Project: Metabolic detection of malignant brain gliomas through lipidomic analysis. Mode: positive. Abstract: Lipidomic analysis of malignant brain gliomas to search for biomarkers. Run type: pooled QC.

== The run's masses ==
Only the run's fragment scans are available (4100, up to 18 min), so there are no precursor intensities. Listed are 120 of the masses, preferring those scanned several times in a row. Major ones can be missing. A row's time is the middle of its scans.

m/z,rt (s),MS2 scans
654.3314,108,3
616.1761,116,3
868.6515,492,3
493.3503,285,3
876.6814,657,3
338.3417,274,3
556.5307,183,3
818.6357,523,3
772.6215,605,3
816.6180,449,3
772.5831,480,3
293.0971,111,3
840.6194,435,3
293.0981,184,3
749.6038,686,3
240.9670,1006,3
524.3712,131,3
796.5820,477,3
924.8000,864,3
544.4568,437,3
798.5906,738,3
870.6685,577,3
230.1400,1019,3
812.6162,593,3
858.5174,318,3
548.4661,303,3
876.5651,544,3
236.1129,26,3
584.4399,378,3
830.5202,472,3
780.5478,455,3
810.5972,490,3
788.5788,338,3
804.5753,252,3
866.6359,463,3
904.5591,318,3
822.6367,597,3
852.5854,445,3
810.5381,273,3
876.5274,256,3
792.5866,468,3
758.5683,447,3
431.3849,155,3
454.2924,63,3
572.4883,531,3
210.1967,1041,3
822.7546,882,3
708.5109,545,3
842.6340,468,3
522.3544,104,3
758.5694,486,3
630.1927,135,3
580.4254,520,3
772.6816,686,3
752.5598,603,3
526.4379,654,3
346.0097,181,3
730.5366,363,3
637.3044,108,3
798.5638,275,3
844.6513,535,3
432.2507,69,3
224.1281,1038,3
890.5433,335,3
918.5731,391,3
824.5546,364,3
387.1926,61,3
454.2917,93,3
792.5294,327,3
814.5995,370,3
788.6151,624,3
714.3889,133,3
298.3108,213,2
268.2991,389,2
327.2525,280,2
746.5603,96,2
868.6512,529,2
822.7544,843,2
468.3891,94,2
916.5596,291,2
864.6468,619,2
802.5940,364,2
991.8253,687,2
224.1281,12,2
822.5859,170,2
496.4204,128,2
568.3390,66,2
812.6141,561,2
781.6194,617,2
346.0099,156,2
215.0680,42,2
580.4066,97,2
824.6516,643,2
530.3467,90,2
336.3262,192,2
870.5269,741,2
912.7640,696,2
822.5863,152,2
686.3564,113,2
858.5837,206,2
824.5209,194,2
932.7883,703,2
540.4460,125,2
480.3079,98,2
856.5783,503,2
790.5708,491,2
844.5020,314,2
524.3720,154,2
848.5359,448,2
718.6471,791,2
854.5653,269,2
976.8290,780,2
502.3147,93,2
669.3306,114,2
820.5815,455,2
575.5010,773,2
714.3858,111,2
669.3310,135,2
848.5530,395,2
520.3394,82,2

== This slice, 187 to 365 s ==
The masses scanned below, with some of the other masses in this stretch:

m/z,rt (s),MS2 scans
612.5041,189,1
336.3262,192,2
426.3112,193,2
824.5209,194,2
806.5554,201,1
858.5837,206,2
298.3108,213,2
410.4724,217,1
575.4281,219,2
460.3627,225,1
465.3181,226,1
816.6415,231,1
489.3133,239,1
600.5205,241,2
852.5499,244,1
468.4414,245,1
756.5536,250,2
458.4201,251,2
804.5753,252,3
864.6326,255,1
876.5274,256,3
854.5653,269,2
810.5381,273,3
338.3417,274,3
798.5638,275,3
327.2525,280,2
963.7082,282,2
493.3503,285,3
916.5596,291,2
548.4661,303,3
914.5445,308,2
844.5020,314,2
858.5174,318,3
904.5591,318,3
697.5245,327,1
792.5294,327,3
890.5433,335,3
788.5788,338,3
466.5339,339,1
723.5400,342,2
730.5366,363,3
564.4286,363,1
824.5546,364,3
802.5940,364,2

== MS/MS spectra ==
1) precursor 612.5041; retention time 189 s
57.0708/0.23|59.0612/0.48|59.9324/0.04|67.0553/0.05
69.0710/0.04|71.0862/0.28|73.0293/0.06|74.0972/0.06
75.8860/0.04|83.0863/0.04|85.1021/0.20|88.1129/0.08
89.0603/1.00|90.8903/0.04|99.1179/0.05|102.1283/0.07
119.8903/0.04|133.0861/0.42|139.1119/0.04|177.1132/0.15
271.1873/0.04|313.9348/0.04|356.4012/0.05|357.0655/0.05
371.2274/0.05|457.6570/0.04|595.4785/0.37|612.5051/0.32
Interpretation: C32H70NO9+; most likely C32H66O9 as [M+NH4]+. No structure assigned. Likely class: Organooxygen compounds.
Annotated peaks:
- 612.5051 = C32H70NO9+ precursor
- 595.4785 = C32H67O9+ loss of NH3
- 371.2274 = C16H35O9+
- 139.1119 = C9H15O+
- 99.1179 = C7H15+
- 85.1021 = C6H13+
- 83.0863 = C6H11+
- 73.0293 = C3H5O2+
- 71.0862 = C5H11+
- 67.0553 = C5H7+
- 57.0708 = C4H9+
Candidates for C32H66O9 [M+NH4]+, with the chance of each:
- 0.49 CCCCCCCCCCCCCCCCOCCOCCOCCOCCOCCOCCOCCOCCO
- 0.51 none of these

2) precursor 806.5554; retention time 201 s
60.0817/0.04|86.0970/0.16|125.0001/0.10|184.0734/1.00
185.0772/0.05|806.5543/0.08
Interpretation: Composition C42H81NO11P+; not identified further. Likely class: Glycerophospholipids.
Annotated peaks:
- 806.5543 = C42H81NO11P+ precursor
- 184.0734 = C5H15NO4P+
- 125.0001 = C2H6O4P+
- 86.0970 = C5H12N+
- 60.0817 = C3H10N+

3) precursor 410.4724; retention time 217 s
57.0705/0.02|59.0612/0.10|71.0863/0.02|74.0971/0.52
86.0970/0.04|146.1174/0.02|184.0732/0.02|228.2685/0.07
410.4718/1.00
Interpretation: Formula candidates: C28H60N+ 0.78. Assuming C28H60N+: assigned ions: 228.2685 C15H34N+, 86.0970 C5H12N+, 74.0971 C4H12N+.

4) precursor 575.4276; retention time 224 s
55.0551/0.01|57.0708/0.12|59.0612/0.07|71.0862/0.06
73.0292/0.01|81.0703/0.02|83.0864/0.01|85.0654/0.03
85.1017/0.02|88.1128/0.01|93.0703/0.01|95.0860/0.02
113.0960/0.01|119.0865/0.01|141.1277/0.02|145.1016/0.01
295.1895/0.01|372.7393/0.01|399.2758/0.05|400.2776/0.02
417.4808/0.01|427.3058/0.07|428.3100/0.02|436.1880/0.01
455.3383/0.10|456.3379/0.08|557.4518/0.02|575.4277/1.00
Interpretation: Small ions: 145.1016 C11H13+, 119.0865 C9H11+, 95.0860 C7H11+, 93.0703 C7H9+, 88.1128 C5H14N+, 85.1017 C6H13+, 83.0864 C6H11+, 81.0703 C6H9+, 73.0292 C3H5O2+, 71.0862 C5H11+, 59.0612 C2H7N2+, 57.0708 C4H9+, 55.0551 C4H7+.

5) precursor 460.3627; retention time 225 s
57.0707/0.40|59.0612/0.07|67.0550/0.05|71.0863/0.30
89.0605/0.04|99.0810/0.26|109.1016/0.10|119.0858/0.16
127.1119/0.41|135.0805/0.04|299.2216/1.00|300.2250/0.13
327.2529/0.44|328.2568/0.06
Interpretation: Ion formula probably C25H50NO6+.
Annotated peaks:
- 327.2529 = C19H35O4+
- 299.2216 = C17H31O4+
- 127.1119 = C8H15O+
- 119.0858 = C9H11+
- 109.1016 = C8H13+
- 99.0810 = C6H11O+
- 71.0863 = C5H11+
- 67.0550 = C5H7+
- 57.0707 = C4H9+

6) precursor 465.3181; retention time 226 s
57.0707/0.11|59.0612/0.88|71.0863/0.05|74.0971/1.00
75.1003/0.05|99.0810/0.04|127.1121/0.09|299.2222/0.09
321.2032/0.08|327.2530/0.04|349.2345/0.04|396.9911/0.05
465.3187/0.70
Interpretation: Ion formula probably C25H46NaO6+. Some main peaks are unassigned, so the spectrum may be mixed.

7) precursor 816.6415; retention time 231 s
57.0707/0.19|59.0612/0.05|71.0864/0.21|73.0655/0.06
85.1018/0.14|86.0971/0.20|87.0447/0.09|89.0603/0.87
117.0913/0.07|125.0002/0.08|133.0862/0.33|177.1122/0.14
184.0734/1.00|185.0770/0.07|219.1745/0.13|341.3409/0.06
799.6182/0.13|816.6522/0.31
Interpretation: phosphatidylcholine; PC 38:1; C46H90NO8P; [M+H]+.
Annotated peaks:
- 816.6522 = C46H91NO8P+ precursor
- 799.6182 = C46H88O8P+ loss of NH3
- 341.3409 = C22H45O2+
- 219.1745 = C15H23O+
- 184.0734 = C5H15NO4P+
- 125.0002 = C2H6O4P+
- 117.0913 = C6H13O2+
- 87.0447 = C4H7O2+
- 86.0971 = C5H12N+
- 85.1018 = C6H13+
- 73.0655 = C4H9O+
- 71.0864 = C5H11+
- 57.0707 = C4H9+

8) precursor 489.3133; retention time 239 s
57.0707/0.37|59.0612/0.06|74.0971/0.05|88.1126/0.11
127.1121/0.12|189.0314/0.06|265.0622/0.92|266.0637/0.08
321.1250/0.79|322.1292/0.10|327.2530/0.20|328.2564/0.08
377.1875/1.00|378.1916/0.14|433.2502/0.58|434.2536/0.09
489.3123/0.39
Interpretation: C29H46O4P+; most likely C29H45O4P as [M+H]+. No structure assigned. Likely class: Organic phosphoric acids and derivatives.
Annotated peaks:
- 489.3123 = C29H46O4P+ precursor
- 433.2502 = C25H38O4P+ loss of C4H8
- 377.1875 = C21H30O4P+
- 321.1250 = C17H22O4P+
- 265.0622 = C13H14O4P+
- 189.0314 = C7H10O4P+
- 127.1121 = C8H15O+
- 57.0707 = C4H9+

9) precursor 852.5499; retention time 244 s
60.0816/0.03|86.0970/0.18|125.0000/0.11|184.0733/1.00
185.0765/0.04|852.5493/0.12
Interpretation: Level 3: PC 42:11 | C50H78NO8P | [M+H]+. Only the total of carbons and double bonds is known.
Annotated peaks:
- 852.5493 = C50H79NO8P+ precursor
- 184.0733 = C5H15NO4P+
- 125.0000 = C2H6O4P+
- 86.0970 = C5H12N+

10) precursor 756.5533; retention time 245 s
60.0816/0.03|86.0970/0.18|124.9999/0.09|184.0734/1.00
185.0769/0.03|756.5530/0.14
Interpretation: Level 3: PC 34:3 | C42H78NO8P | [M+H]+.
Annotated peaks:
- 756.5530 = C42H79NO8P+ precursor
- 184.0734 = C5H15NO4P+
- 124.9999 = C2H6O4P+
- 86.0970 = C5H12N+

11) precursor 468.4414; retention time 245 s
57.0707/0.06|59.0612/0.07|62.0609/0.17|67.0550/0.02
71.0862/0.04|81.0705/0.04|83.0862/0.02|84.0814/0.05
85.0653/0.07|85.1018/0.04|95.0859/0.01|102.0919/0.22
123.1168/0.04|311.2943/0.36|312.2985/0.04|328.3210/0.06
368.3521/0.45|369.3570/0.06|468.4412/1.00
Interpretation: C29H58NO3+; most likely C29H57NO3 as [M+H]+. No structure assigned.
Annotated peaks:
- 468.4412 = C29H58NO3+ precursor
- 368.3521 = C23H46NO2+
- 328.3210 = C20H42NO2+
- 311.2943 = C20H39O2+
- 123.1168 = C9H15+
- 102.0919 = C5H12NO+
- 85.1018 = C6H13+
- 85.0653 = C5H9O+
- 84.0814 = C5H10N+
- 83.0862 = C6H11+
- 81.0705 = C6H9+
- 71.0862 = C5H11+
- 67.0550 = C5H7+
- 62.0609 = C2H8NO+
- 57.0707 = C4H9+
Candidates for C29H57NO3 [M+H]+, with the chance of each:
- 0.49 CCCCCCCCCCCCCCCCCC(=O)OCCN1C(C)(C)CC(O)CC1(C)C
- 0.51 none of these

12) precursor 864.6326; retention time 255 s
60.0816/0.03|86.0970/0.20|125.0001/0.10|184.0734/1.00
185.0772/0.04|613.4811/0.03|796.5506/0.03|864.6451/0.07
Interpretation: Ion formula probably C50H89NO8P+. The selected precursor is its M+2 isotope peak.

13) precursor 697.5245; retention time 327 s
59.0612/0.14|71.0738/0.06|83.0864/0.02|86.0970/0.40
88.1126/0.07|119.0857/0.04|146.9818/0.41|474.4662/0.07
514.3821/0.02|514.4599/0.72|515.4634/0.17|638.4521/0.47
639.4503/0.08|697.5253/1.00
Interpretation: Composition C37H75N2NaO6P+; not identified further. Likely class: Sphingolipids.
Annotated peaks:
- 697.5253 = C37H75N2NaO6P+ precursor
- 639.4503 = C33H65N2NaO6P+ loss of C4H10
- 638.4521 = C34H66NNaO6P+ loss of C3H9N
- 119.0857 = C9H11+
- 88.1126 = C5H14N+
- 86.0970 = C5H12N+
- 59.0612 = C2H7N2+

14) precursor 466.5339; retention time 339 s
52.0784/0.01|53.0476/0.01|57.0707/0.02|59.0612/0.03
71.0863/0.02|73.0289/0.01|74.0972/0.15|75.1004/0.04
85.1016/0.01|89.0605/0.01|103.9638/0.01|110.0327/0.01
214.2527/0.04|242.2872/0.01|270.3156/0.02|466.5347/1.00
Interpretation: Composition C32H68N+; not identified further. Likely class: Organonitrogen compounds.
Annotated peaks:
- 466.5347 = C32H68N+ precursor
- 270.3156 = C18H40N+
- 214.2527 = C14H32N+
- 85.1016 = C6H13+
- 74.0972 = C4H12N+
- 71.0863 = C5H11+
- 57.0707 = C4H9+

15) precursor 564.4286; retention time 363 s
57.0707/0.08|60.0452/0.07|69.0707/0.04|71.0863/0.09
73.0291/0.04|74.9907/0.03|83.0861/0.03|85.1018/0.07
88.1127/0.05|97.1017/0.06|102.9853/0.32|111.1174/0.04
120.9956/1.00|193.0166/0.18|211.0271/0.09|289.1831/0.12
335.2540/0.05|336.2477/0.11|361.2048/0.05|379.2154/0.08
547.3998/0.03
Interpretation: C30H62NO6S+; most likely C30H58O6S as [M+NH4]+. No structure assigned. Likely class: Carboxylic acids and derivatives.
Annotated peaks:
- 379.2154 = C18H35O6S+
- 211.0271 = C6H11O6S+
- 193.0166 = C6H9O5S+
- 120.9956 = C3H5O3S+
- 102.9853 = C3H3O2S+
- 97.1017 = C7H13+
- 85.1018 = C6H13+
- 71.0863 = C5H11+
- 69.0707 = C5H9+
- 57.0707 = C4H9+
Candidates for C30H58O6S [M+NH4]+, with the chance of each:
- 0.50 Propanoic acid, 3,3'-sulfonylbis-, didodecyl ester, CCCCCCCCCCCCOC(=O)CCS(=O)(=O)CCC(=O)OCCCCCCCCCCCC
- 0.04 CC(C)CCCCCCCCCOC(=O)CCS(=O)(=O)CCC(=O)OCCCCCCCCCC(C)C (in silico)
- 0.46 none of these

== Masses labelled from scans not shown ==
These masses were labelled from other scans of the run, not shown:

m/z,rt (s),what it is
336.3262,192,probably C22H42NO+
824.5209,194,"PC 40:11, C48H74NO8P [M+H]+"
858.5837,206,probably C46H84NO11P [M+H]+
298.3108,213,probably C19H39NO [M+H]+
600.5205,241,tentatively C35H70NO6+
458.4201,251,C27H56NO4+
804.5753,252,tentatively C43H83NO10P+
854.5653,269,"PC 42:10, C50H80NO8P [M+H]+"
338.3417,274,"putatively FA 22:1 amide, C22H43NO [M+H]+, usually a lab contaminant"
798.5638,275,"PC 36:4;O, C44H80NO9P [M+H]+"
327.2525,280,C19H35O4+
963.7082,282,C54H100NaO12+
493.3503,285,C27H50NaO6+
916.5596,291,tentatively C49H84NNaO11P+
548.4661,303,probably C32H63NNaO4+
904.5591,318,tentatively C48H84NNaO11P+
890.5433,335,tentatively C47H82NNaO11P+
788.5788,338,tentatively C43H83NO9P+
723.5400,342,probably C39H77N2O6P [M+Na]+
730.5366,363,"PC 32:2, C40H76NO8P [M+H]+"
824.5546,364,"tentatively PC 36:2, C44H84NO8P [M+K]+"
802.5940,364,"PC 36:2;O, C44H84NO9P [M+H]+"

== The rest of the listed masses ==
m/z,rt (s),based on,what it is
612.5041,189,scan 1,probably C32H66O9 [M+NH4]+
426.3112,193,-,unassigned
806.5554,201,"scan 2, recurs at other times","C42H81NO11P+ (perhaps background, or a peak's tail)"
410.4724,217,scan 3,unassigned
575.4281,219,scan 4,unassigned
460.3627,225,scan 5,tentatively C25H50NO6+
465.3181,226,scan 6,tentatively C25H46NaO6+ (the spectrum may be mixed)
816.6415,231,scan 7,"PC 38:1, C46H90NO8P [M+H]+"
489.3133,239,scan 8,probably C29H45O4P [M+H]+
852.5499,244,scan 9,"PC 42:11, C50H78NO8P [M+H]+"
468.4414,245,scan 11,probably C29H57NO3 [M+H]+
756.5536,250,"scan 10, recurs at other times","PC 34:3, C42H78NO8P [M+H]+ (perhaps background, or a peak's tail)"
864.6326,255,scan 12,perhaps an isotope peak of C50H89NO8P+
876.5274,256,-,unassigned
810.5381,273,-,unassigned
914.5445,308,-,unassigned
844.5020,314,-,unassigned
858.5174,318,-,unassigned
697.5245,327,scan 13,C37H75N2NaO6P+
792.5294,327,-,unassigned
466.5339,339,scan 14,C32H68N+
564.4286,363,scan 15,probably C30H58O6S [M+NH4]+